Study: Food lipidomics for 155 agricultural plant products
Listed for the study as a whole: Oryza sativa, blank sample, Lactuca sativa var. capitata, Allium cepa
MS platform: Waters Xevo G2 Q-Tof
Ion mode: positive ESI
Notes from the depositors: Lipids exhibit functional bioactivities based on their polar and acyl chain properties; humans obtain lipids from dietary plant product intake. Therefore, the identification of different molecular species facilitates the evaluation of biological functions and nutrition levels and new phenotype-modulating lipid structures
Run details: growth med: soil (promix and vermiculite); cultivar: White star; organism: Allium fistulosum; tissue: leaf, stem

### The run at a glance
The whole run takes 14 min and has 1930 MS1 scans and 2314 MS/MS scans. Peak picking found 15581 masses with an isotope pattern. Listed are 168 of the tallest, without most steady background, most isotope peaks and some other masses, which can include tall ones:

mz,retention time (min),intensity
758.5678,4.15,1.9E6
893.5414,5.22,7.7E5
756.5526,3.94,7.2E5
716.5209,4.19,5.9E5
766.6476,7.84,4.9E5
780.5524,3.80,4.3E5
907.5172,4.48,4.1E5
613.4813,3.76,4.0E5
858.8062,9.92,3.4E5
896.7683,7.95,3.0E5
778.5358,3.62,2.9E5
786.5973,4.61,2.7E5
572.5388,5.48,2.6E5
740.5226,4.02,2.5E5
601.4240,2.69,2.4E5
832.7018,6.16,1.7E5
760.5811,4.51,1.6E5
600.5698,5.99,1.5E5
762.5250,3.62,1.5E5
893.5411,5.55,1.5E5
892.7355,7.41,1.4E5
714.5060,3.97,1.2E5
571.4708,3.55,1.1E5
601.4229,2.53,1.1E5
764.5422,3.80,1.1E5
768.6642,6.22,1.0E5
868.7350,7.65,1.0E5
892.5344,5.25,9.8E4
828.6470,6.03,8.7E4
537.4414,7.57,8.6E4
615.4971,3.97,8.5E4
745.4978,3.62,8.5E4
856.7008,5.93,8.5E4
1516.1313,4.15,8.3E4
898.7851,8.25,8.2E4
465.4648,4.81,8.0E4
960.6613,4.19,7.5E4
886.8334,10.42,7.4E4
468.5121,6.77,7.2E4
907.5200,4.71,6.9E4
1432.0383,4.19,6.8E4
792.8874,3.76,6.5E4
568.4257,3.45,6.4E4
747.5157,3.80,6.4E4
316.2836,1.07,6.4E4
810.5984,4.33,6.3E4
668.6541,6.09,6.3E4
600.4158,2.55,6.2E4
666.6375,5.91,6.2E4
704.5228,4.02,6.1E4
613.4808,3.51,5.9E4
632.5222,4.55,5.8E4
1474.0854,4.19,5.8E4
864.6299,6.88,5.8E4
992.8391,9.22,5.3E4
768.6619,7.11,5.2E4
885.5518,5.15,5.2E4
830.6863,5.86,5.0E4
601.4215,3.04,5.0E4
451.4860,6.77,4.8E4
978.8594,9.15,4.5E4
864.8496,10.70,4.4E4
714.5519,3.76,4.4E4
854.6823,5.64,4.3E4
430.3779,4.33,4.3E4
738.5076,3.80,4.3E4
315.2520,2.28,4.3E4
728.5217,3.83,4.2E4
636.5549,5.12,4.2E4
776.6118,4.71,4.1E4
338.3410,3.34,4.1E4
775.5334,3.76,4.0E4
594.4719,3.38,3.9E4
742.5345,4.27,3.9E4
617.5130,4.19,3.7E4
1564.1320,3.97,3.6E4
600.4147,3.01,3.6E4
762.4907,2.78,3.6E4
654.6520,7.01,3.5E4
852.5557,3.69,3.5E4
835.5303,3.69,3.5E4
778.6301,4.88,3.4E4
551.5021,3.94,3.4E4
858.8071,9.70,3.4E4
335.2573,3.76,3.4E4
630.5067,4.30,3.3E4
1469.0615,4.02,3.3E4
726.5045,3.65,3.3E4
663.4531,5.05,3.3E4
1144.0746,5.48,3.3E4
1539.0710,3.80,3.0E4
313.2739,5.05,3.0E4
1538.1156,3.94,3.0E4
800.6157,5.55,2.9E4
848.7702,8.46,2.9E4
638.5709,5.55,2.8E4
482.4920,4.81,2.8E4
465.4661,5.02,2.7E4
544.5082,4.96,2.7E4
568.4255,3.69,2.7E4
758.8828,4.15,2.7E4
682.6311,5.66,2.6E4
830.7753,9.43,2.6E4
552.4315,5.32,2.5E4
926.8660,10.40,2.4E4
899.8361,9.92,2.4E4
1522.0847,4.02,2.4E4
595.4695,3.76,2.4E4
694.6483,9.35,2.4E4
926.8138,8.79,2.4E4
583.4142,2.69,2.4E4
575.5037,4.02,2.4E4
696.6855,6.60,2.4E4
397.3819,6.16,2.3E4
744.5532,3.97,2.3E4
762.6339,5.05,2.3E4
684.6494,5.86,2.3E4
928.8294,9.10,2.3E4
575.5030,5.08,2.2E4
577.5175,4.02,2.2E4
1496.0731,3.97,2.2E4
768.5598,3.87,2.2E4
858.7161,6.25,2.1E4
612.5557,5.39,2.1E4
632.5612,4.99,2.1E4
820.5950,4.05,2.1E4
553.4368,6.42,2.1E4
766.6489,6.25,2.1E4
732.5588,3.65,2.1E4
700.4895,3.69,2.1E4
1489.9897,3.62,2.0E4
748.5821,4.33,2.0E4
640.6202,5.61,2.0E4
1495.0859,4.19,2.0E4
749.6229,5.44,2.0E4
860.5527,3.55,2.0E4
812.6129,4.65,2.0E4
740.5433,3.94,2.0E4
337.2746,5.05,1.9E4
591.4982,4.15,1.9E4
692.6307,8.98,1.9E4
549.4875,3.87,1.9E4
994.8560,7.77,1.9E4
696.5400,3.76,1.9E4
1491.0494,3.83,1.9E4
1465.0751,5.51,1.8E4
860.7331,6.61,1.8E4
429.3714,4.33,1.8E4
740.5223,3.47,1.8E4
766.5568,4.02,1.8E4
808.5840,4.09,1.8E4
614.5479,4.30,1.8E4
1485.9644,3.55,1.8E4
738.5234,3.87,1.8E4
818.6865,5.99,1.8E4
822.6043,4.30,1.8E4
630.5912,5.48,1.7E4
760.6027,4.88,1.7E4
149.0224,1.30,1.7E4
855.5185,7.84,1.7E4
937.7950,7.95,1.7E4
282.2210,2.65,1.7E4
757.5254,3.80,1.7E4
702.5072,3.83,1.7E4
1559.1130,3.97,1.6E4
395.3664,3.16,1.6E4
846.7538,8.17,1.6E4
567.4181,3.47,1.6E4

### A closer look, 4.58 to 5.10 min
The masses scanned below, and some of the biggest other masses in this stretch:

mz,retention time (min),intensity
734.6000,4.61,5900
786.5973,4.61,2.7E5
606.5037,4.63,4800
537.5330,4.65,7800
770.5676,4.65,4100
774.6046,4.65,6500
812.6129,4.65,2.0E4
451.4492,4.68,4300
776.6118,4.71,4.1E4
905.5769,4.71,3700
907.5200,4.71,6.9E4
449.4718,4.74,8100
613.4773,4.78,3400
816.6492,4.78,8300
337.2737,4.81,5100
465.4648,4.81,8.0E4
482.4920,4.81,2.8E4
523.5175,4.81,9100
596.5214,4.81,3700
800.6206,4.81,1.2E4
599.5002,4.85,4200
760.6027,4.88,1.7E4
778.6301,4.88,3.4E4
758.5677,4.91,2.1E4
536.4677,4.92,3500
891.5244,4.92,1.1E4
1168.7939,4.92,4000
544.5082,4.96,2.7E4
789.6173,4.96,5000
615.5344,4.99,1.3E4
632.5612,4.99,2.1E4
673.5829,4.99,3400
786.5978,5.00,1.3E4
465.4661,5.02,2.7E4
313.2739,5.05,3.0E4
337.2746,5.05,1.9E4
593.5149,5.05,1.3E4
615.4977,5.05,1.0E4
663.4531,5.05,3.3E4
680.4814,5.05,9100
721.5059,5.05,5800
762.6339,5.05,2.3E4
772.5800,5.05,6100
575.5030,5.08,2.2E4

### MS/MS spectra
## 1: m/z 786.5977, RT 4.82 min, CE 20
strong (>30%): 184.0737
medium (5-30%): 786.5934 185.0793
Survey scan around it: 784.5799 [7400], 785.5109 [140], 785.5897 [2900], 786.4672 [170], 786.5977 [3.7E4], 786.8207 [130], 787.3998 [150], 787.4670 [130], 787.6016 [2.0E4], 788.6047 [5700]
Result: The ion is C44H85NO8P+. Confidence 1.00. Likely class: Glycerophospholipids.
Annotated peaks: m/z 786.5934 C44H85NO8P+ precursor; m/z 184.0737 C5H15NO4P+

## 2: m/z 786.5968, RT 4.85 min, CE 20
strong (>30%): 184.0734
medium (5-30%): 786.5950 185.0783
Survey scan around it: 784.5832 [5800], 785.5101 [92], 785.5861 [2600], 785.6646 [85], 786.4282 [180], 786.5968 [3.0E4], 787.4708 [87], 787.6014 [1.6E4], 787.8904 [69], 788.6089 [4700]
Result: Lipid: PC 36:2 (C44H84NO8P, [M+H]+).
Annotated peaks: m/z 786.5950 C44H85NO8P+ precursor; m/z 184.0734 C5H15NO4P+

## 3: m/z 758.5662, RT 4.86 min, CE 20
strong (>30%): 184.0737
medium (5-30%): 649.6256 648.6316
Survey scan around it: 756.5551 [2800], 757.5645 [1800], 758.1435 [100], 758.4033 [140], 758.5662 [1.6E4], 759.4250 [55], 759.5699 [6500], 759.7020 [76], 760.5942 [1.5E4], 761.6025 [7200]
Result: phosphatidylcholine; PC 34:2; C42H80NO8P; [M+H]+.
Annotated peaks: m/z 184.0737 C5H15NO4P+

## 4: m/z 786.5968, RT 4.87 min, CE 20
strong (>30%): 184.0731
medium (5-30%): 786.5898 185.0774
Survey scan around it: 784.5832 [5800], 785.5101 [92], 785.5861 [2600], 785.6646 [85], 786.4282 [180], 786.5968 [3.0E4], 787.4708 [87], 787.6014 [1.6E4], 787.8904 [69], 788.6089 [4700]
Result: Lipid: PC 36:2 (C44H84NO8P, [M+H]+). Sum composition; the individual chains are not resolved.
Annotated peaks: m/z 184.0731 C5H15NO4P+

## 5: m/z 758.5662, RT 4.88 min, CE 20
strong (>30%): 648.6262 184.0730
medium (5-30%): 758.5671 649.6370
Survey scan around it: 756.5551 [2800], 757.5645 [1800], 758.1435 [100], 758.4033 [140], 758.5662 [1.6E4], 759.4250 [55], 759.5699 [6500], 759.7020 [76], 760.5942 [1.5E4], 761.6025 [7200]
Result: Level 3: PC 34:2 | C42H80NO8P | [M+H]+.
Annotated peaks: m/z 758.5671 C42H81NO8P+ precursor; m/z 184.0730 C5H15NO4P+

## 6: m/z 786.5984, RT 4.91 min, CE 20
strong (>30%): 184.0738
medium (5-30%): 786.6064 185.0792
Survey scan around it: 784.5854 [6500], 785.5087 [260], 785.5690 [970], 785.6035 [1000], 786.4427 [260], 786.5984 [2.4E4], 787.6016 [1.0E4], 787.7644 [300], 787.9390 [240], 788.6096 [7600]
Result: The ion is C44H85NO8P+. Confidence 0.97. Likely class: Glycerophospholipids. A better scan would help confirm this.
Annotated peaks: m/z 786.6064 C44H85NO8P+ precursor; m/z 184.0738 C5H15NO4P+

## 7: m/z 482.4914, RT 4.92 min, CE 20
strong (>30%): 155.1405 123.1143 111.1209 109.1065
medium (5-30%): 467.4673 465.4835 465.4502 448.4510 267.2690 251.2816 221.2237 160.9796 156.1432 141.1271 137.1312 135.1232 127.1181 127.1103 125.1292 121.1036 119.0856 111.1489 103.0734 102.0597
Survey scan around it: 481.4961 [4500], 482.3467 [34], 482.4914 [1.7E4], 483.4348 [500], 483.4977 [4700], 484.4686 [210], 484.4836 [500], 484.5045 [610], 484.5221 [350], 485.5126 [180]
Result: The ion is C31H64NO2+. A better scan would help confirm this. Some main peaks are unassigned, so the spectrum may be mixed.

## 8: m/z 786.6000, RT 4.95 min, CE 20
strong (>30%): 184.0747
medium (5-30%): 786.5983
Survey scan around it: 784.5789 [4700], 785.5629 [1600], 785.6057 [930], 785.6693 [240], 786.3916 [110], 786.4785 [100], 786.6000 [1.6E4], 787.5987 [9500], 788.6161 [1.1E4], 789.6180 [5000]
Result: The ion is C44H85NO8P+. A better scan would help confirm this.

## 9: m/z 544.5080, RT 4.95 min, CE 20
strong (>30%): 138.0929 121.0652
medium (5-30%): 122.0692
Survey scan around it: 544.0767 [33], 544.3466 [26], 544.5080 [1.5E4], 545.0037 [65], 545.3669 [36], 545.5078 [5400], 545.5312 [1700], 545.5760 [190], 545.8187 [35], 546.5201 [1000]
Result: The ion is C36H66NO2+. Confidence 0.98. Likely class: Phenols. A better scan would help confirm this.
Annotated peaks: m/z 121.0652 C8H9O+

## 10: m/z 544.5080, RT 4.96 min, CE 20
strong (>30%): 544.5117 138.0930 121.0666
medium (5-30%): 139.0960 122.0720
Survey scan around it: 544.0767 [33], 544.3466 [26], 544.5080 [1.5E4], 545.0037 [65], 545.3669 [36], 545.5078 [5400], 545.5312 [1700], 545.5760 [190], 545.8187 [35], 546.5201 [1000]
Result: The ion is C36H66NO2+. A better scan would help confirm this. Some main peaks are unassigned, so the spectrum may be mixed.

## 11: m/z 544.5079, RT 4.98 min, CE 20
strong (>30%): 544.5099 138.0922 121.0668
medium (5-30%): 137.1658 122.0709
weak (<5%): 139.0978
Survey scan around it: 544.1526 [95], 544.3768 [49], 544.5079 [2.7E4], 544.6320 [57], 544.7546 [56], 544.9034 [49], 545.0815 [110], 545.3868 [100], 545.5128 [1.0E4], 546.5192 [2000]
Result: The ion is C36H66NO2+. A better scan would help confirm this. Some main peaks are unassigned, so the spectrum may be mixed.

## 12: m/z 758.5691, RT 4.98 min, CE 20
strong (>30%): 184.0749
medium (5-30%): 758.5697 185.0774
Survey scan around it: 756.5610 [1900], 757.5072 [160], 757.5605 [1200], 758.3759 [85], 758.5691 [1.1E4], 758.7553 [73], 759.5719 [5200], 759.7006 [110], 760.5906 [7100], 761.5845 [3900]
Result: Tentatively the lipid PC 34:2 (C42H80NO8P, [M+H]+). Confidence 0.54.
Annotated peaks: m/z 758.5697 C42H81NO8P+ precursor; m/z 184.0749 C12H10NO+

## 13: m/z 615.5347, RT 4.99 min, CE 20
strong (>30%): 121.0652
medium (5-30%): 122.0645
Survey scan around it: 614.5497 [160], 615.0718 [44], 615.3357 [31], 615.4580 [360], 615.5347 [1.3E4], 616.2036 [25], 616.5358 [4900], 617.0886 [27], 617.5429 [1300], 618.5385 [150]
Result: Ion formula probably C40H71O4+. This ion alone may not settle the call. Confidence 0.59.
Annotated peaks: m/z 121.0652 C8H9O+

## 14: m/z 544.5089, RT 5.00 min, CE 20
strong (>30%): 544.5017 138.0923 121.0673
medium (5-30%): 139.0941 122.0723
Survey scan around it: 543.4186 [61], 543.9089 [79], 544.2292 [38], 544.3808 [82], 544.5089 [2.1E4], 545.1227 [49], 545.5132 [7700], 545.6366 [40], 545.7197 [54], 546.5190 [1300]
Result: The ion is C36H66NO2+. A better scan would help confirm this.

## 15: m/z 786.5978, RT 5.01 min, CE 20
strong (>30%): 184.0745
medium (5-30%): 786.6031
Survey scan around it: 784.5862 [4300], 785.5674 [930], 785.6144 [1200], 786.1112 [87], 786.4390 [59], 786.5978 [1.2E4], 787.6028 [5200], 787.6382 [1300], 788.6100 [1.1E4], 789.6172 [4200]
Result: The ion is C44H85NO8P+. A better scan would help confirm this.

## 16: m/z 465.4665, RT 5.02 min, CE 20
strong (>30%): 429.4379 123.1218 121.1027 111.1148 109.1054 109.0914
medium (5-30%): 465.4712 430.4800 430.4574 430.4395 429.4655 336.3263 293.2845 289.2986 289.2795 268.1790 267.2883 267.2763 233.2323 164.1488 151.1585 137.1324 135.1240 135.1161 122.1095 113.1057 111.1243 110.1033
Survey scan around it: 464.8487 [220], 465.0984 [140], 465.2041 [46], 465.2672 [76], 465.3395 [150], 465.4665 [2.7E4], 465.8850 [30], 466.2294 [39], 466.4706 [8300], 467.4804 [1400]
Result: Ion formula probably C31H61O2+. A better scan would help confirm this. Some main peaks are unassigned, so the spectrum may be mixed.

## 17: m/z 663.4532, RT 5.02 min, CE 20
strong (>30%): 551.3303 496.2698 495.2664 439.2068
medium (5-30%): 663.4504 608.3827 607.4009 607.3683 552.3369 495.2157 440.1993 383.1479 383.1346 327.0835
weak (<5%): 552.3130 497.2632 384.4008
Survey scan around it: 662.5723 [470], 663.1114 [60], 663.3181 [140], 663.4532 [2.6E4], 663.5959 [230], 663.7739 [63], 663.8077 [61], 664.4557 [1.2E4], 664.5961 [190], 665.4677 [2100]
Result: The ion is C42H64O4P+. A better scan would help confirm this.

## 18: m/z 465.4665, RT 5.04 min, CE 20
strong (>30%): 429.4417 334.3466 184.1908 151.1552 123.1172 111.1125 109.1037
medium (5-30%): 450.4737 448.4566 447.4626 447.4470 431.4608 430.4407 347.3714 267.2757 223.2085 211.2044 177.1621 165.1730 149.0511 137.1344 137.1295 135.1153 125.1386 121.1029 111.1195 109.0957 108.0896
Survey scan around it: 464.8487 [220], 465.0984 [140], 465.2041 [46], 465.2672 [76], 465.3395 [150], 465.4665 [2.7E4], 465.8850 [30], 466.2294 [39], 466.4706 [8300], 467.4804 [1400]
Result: Ion formula probably C31H61O2+. A better scan would help confirm this. Some main peaks are unassigned, so the spectrum may be mixed.

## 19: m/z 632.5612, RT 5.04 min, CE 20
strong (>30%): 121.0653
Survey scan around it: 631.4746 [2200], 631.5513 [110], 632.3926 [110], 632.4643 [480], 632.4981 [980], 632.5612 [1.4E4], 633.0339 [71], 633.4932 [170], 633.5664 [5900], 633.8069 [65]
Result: C40H74NO4+; most likely C40H70O4 as [M+NH4]+. No structure assigned. A better scan would help confirm this. Confidence 0.78.
Annotated peaks: m/z 121.0653 C8H9O+
Possible structures for C40H70O4 [M+NH4]+ (probability): CCCCCCCCCCCCCCCC(=O)OCCc1ccc(OC(=O)CCCCCCCCCCCCCCC)cc1 (in silico), p=0.10; other, p=0.90

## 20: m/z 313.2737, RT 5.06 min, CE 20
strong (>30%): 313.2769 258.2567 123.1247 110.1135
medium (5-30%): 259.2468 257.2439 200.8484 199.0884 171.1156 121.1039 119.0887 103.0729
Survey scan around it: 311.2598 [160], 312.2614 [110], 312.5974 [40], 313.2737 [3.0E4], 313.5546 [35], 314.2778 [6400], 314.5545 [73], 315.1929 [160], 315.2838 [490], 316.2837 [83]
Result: The ion is C19H37O3+. May be an in-source fragment. Some main peaks are unassigned, so the spectrum may be mixed.

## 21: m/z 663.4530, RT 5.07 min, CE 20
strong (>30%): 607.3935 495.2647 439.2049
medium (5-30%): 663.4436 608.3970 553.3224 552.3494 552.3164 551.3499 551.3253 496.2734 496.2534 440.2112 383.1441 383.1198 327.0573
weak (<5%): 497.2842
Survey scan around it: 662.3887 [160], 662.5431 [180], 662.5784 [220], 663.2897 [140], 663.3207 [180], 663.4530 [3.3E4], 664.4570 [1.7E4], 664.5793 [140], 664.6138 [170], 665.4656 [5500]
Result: [M+H]+ of C42H63O4P, probably Tris(2,4-di-tert-butylphenyl)phosphate, CC(C)(C)c1ccc(OP(=O)(Oc2ccc(C(C)(C)C)cc2C(C)(C)C)Oc2ccc(C(C)(C)C)cc2C(C)(C)C)c(C(C)(C)C)c1. Confidence 0.81. Likely class: Organic phosphoric acids and derivatives.
Annotated peaks: m/z 496.2734 C30H41O4P+•; m/z 495.2647 C30H40O4P+
Possible structures for C42H63O4P [M+H]+ (probability): Tris(2,4-di-tert-butylphenyl)phosphate, CC(C)(C)c1ccc(OP(=O)(Oc2ccc(C(C)(C)C)cc2C(C)(C)C)Oc2ccc(C(C)(C)C)cc2C(C)(C)C)c(C(C)(C)C)c1, p=0.81; other, p=0.19

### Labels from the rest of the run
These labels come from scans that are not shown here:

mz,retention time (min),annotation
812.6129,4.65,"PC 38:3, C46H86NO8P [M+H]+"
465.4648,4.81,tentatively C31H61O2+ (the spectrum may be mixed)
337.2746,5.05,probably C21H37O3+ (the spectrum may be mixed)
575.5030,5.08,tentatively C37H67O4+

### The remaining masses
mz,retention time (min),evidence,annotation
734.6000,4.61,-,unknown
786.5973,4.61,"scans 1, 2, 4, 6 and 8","PC 36:2, C44H84NO8P [M+H]+"
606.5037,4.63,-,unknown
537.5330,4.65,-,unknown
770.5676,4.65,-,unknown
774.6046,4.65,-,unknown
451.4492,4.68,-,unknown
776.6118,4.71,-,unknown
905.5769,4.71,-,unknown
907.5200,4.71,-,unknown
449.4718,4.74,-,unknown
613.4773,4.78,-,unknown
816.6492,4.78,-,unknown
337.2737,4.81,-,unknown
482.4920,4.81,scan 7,probably C31H64NO2+ (the spectrum may be mixed)
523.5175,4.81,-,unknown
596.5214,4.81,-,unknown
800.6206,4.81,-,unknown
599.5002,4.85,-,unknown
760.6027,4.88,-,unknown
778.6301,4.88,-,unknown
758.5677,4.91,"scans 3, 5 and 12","PC 34:2, C42H80NO8P [M+H]+"
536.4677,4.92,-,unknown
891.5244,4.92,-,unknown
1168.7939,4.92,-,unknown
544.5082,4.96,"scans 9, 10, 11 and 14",probably C36H66NO2+
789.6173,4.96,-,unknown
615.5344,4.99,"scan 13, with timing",probably [M+H]+ of the molecule that gives 632.5612 (C40H70O4)
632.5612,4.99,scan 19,probably C40H70O4 [M+NH4]+
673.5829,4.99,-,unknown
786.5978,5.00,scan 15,probably C44H85NO8P+
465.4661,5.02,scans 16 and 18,tentatively C31H61O2+ (the spectrum may be mixed)
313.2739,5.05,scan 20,probably C19H37O3+ (the spectrum may be mixed)
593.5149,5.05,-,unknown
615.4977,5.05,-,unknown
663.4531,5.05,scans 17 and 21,"likely Tris(2,4-di-tert-butylphenyl)phosphate, C42H63O4P [M+H]+, usually a lab contaminant"
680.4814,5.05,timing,"probably [M+NH4]+ of the molecule that gives 663.4531 (likely Tris(2,4-di-tert-butylphenyl)phosphate), usually a lab contaminant"
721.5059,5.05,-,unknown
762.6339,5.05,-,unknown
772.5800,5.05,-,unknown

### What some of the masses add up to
- At 4.99 min, 2 masses probably come from one molecule, C40H70O4: 632.5612 [M+NH4]+ and 615.5344 [M+H]+.
- At 5.05 min, 2 masses probably come from one molecule, likely Tris(2,4-di-tert-butylphenyl)phosphate (C42H63O4P), usually a lab contaminant: 663.4531 [M+H]+ and 680.4814 [M+NH4]+.